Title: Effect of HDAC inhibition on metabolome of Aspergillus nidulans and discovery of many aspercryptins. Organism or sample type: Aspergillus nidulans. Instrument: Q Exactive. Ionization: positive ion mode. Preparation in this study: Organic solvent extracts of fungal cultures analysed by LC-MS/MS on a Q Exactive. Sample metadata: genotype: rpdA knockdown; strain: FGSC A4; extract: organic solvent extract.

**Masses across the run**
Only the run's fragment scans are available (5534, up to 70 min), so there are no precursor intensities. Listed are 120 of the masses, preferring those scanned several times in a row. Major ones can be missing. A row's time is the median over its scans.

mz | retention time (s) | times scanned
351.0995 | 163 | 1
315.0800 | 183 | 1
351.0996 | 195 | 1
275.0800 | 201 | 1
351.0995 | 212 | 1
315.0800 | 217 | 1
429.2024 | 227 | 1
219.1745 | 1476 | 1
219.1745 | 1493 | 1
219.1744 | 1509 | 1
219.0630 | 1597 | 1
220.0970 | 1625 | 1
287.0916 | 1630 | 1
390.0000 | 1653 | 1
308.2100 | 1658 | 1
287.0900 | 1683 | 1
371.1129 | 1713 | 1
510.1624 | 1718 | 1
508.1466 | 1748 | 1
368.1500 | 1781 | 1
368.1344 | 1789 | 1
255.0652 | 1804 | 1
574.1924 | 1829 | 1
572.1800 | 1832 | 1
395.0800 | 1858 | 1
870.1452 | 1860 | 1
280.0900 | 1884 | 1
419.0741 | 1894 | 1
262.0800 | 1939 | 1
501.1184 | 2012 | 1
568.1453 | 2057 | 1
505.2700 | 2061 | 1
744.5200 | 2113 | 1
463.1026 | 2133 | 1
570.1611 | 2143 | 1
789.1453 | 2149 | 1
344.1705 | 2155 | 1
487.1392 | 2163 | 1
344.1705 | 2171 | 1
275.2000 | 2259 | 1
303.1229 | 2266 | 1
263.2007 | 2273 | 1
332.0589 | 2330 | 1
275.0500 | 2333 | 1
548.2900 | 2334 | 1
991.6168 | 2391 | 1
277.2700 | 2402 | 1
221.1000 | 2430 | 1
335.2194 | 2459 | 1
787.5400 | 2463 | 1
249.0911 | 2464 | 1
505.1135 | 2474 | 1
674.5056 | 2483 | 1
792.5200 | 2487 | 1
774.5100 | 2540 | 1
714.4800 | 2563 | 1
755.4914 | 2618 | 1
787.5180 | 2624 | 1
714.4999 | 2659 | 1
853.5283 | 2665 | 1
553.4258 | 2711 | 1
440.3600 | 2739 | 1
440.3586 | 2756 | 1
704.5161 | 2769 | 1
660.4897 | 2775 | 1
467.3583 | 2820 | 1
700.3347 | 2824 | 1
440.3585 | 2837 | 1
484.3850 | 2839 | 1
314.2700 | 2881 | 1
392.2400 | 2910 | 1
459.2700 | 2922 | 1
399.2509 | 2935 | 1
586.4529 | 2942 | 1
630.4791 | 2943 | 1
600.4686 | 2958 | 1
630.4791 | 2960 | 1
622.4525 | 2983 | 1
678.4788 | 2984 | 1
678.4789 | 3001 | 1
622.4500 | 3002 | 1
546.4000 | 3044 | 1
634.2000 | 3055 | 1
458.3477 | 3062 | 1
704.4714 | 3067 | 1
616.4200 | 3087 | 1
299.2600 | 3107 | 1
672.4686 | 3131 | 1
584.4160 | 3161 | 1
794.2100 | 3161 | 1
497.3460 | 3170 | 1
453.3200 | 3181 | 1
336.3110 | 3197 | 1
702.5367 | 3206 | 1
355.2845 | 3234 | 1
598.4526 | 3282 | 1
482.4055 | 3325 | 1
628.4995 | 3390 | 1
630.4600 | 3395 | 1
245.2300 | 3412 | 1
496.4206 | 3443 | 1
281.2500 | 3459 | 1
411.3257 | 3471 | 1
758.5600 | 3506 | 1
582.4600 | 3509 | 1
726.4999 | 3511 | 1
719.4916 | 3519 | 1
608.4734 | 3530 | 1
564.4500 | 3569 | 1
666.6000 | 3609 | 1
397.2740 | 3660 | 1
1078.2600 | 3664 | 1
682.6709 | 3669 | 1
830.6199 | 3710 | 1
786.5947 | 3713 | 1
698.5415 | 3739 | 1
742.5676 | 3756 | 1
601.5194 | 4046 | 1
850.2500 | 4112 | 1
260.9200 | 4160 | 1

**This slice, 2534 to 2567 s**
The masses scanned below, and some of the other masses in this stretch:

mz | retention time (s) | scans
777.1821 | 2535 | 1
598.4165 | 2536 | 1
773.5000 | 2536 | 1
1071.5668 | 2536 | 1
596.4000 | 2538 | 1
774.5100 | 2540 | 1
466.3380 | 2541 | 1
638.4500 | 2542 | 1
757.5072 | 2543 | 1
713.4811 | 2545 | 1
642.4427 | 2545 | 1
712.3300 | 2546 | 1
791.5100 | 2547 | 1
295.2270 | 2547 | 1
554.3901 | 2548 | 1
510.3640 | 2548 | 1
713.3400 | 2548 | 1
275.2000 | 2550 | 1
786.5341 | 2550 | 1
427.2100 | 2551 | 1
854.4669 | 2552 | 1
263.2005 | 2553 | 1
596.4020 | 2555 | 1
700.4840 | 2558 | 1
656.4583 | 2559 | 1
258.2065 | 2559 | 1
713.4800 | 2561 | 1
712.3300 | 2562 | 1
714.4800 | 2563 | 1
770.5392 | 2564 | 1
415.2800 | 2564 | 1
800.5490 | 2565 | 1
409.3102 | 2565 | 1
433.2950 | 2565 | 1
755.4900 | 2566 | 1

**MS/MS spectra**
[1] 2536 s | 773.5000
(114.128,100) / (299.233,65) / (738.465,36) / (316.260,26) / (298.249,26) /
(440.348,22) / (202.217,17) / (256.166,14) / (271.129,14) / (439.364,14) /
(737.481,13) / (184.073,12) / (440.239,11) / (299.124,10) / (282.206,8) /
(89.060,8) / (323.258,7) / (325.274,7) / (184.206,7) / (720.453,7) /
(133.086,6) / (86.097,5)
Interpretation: Mass differences fit H2O + NH3 to 738.465, 2 H2O to 737.481. Small ions: 114.128 C7H16N+, 89.060 C4H9O2+, 86.097 C5H12N+. Formula: undetermined. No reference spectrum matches.

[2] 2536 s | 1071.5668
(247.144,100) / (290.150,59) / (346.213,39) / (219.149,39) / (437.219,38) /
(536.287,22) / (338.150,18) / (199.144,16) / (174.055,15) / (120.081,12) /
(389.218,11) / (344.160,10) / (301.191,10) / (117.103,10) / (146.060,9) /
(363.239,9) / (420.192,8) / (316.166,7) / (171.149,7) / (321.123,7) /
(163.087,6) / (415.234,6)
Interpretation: Likely formula C29H37N5O5 ([2M+H]+, ion C58H75N10O10+). Another ion of the same compound would help confirm this.

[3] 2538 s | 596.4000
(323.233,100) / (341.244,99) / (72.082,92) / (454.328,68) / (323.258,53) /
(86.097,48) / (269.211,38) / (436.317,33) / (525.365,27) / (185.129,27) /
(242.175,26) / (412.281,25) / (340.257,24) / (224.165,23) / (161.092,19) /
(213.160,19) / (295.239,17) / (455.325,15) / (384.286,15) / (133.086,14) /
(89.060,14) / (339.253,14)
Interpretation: Likely formula C30H53N5O7 ([M+H]+, ion C30H54N5O7+).

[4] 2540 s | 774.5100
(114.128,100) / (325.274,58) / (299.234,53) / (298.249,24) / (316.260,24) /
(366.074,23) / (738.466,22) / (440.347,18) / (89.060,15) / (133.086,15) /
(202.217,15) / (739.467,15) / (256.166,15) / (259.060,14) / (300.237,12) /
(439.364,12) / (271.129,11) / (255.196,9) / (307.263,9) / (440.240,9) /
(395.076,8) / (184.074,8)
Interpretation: Small ions: 114.128 C7H16N+, 89.060 C4H9O2+. Formula: undetermined. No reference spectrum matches.

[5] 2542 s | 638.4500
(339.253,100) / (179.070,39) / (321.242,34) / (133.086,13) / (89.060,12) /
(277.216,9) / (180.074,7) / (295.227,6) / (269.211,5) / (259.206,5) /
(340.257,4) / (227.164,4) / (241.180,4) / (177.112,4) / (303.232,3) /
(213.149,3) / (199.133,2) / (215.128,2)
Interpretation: Likely formula C32H60O11 ([M+NH4]+, ion C32H64NO11+).

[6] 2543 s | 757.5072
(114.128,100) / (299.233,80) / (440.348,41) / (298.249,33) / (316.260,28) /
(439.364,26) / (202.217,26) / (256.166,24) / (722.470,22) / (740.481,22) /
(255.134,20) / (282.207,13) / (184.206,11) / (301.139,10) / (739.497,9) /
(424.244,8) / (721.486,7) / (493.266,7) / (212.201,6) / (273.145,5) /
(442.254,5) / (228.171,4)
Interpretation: Mass differences fit NH3 to 740.481, H2O + NH3 to 722.470. Ion formula probably C37H69N6O10+.

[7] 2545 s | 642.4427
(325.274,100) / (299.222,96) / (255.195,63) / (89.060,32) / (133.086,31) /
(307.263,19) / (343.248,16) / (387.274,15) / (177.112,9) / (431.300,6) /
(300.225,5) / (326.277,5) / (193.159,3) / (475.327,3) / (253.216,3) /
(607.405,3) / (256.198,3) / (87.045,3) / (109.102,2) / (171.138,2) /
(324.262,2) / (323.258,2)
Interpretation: Likely formula C31H60O12 ([M+NH4]+, ion C31H64NO12+).

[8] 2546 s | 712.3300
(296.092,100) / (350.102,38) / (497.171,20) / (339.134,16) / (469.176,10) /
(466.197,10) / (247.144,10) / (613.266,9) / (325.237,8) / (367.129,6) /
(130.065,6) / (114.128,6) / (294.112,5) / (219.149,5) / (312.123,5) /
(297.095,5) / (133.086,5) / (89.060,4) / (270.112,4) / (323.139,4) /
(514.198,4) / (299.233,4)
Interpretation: Small ions: 130.065 C9H8N+, 114.128 C7H16N+. Formula: undetermined. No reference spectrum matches.

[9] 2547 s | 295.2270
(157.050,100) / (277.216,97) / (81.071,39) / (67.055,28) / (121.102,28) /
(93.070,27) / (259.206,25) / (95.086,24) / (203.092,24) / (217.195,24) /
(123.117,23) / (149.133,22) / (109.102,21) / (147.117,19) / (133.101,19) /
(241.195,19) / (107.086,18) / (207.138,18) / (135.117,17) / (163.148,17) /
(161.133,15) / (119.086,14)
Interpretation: Mass differences fit H2O to 277.216, 2 H2O to 259.206, 3 H2O to 241.195. Ion formula C18H31O3+; adduct and structure open.

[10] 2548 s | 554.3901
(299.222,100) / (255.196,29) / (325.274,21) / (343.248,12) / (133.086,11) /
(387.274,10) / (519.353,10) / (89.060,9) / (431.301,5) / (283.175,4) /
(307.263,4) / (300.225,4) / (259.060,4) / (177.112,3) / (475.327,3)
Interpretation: Likely formula C27H52O10 ([M+NH4]+, ion C27H56NO10+).

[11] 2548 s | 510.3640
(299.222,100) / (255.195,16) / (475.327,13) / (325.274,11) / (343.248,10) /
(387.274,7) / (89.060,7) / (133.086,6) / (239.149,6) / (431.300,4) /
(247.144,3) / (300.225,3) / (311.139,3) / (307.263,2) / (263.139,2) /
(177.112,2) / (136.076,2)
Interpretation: Mass differences fit H2O + NH3 to 475.327. Likely formula C25H48O9 ([M+NH4]+, ion C25H52NO9+). Some main peaks are unassigned, so the spectrum may be mixed.

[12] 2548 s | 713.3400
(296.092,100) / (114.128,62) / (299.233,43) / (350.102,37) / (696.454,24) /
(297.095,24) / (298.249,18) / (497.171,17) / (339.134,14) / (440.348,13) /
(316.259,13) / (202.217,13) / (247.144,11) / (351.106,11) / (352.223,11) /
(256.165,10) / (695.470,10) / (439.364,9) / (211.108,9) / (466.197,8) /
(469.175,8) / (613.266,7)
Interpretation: Small ions: 114.128 C7H16N+. Formula: undetermined. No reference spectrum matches.

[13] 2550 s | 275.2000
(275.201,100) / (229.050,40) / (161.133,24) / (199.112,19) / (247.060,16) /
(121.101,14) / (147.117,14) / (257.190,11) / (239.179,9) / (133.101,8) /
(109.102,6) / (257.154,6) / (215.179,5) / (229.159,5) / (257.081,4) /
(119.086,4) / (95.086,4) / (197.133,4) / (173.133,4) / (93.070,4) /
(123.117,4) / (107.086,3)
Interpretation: Mass differences fit H2O to 257.190, 2 H2O to 239.179, C2H6O to 229.159, C2H4O2 to 215.179. Small ions: 161.133 C12H17+, 147.117 C11H15+, 133.101 C10H13+, 121.101 C9H13+, 109.102 C8H13+. Formula: undetermined. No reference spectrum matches.

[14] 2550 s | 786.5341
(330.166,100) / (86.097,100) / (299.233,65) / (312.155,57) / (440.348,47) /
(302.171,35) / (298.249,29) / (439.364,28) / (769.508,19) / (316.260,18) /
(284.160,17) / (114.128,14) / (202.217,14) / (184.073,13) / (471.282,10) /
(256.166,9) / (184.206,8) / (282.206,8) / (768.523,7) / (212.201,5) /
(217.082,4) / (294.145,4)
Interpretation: Mass differences fit NH3 to 769.508. Small ions: 114.128 C7H16N+, 86.097 C5H12N+. Formula: undetermined. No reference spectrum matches.

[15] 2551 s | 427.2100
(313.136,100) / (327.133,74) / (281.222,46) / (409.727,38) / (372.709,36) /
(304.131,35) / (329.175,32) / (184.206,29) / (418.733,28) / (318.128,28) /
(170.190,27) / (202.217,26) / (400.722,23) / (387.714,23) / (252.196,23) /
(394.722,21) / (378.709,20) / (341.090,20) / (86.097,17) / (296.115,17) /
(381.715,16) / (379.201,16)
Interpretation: Small ions: 170.190 C11H24N+, 86.097 C5H12N+. Formula: undetermined. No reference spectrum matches.

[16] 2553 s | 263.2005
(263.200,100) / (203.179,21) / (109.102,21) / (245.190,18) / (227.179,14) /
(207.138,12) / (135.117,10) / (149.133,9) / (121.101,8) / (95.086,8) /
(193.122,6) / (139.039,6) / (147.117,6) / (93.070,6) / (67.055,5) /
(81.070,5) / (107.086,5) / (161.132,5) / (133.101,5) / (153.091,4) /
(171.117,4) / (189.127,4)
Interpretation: Ion formula C17H27O2+; adduct and structure open.

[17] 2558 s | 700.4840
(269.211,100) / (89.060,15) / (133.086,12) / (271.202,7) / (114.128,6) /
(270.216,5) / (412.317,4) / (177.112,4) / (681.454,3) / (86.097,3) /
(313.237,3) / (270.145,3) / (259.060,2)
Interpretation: Ion formula probably C34H70NO13+.

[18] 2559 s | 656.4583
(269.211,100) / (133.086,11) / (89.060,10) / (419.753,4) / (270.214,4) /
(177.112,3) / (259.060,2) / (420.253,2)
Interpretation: Likely formula C32H62O12 ([M+NH4]+, ion C32H66NO12+).

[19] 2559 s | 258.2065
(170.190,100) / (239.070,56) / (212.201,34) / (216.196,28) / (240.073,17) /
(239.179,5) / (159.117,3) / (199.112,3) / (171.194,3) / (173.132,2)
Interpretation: Likely formula C14H27NO3 ([M+H]+, ion C14H28NO3+).
Ranked candidates for C14H27NO3 [M+H]+:
  2-acetamidododecanoic acid, CCCCCCCCCCC(NC(C)=O)C(=O)O 43%
  other 57%

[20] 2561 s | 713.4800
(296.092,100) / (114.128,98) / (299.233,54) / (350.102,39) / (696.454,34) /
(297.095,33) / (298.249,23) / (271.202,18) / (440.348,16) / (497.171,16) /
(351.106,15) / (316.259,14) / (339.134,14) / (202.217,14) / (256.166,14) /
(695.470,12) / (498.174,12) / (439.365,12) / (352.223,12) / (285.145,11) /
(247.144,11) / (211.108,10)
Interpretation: Mass differences fit NH3 to 696.454, H2O to 695.470. Ion formula probably C35H65N6O9+.

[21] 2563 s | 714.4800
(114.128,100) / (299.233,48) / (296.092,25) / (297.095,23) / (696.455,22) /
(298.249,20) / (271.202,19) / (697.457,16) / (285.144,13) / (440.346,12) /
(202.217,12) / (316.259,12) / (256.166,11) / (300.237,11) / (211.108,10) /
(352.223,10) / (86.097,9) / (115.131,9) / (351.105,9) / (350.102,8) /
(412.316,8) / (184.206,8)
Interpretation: Mass differences fit NH3 to 697.457. Small ions: 114.128 C7H16N+, 86.097 C5H12N+. Formula: undetermined. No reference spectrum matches.

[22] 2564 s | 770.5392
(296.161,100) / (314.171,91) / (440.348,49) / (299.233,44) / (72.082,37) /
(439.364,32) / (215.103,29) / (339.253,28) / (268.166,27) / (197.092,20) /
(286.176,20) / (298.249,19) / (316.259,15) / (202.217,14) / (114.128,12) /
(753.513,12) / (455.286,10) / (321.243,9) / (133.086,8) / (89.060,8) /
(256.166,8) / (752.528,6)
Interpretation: Mass differences fit NH3 to 753.513. Small ions: 114.128 C7H16N+, 89.060 C4H9O2+, 72.082 C4H10N+. Formula: undetermined. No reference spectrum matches.

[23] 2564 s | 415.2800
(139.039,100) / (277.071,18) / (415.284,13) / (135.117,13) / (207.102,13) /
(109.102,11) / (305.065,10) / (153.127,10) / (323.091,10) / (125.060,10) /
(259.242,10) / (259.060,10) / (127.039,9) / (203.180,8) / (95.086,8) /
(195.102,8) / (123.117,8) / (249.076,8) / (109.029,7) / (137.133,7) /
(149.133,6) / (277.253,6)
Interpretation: Small ions: 135.117 C10H15+, 125.060 C7H9O2+, 123.117 C9H15+, 109.102 C8H13+, 95.086 C7H11+. Formula: undetermined. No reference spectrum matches.

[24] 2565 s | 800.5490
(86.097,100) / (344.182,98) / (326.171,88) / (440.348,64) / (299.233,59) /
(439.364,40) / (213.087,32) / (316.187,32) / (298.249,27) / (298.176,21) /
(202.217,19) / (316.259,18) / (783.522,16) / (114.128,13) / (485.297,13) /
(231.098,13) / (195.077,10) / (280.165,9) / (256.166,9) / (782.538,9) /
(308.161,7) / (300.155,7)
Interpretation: Mass differences fit NH3 to 783.522. Small ions: 114.128 C7H16N+, 86.097 C5H12N+. Formula: undetermined. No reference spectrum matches.

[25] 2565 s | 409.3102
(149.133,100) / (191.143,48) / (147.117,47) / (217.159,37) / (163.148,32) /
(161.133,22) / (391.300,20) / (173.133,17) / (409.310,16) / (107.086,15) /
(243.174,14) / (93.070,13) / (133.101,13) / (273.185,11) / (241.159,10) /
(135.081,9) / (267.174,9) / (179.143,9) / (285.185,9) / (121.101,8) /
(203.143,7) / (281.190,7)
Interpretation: Ion formula C28H41O2+; adduct and structure open.

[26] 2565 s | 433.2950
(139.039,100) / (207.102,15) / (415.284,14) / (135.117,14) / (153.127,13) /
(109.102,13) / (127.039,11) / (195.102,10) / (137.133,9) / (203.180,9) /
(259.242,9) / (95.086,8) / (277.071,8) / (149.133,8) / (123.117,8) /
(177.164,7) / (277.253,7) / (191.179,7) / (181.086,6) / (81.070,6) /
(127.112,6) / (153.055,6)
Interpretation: Ion formula C26H41O5+; adduct and structure open.

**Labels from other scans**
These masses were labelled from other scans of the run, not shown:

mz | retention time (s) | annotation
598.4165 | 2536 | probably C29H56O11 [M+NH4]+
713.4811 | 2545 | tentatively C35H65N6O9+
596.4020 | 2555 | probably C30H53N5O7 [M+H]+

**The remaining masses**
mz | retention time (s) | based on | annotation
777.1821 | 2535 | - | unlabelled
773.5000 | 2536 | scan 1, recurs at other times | unlabelled (perhaps background, or a peak's tail)
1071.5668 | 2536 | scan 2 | probably C29H37N5O5 [2M+H]+
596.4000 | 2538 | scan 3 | probably C30H53N5O7 [M+H]+
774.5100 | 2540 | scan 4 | unlabelled
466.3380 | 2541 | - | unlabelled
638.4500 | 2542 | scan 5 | probably C32H60O11 [M+NH4]+
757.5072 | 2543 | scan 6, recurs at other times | tentatively C37H69N6O10+ (perhaps background, or a peak's tail)
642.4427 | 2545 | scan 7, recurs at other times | probably C31H60O12 [M+NH4]+ (perhaps background, or a peak's tail)
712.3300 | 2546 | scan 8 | unlabelled
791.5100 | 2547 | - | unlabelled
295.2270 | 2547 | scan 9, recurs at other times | C18H31O3+ (perhaps background, or a peak's tail)
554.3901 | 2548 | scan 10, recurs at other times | probably C27H52O10 [M+NH4]+ (perhaps background, or a peak's tail)
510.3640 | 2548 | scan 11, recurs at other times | probably C25H48O9 [M+NH4]+ (the spectrum may be mixed) (perhaps background, or a peak's tail)
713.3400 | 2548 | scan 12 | unlabelled
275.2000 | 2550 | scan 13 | unlabelled
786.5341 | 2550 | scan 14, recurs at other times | unlabelled (perhaps background, or a peak's tail)
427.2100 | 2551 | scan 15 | unlabelled
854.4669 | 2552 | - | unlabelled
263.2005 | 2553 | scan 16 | C17H27O2+
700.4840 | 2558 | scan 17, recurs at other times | tentatively C34H70NO13+ (perhaps background, or a peak's tail)
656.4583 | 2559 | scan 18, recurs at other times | probably C32H62O12 [M+NH4]+ (perhaps background, or a peak's tail)
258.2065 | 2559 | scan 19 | probably C14H27NO3 [M+H]+
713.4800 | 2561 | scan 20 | tentatively C35H65N6O9+
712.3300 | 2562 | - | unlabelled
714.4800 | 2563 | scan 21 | unlabelled
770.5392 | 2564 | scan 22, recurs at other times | unlabelled (perhaps background, or a peak's tail)
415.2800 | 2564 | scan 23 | unlabelled
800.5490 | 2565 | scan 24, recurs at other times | unlabelled (perhaps background, or a peak's tail)
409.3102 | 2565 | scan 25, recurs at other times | C28H41O2+ (perhaps background, or a peak's tail)
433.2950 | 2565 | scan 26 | C26H41O5+
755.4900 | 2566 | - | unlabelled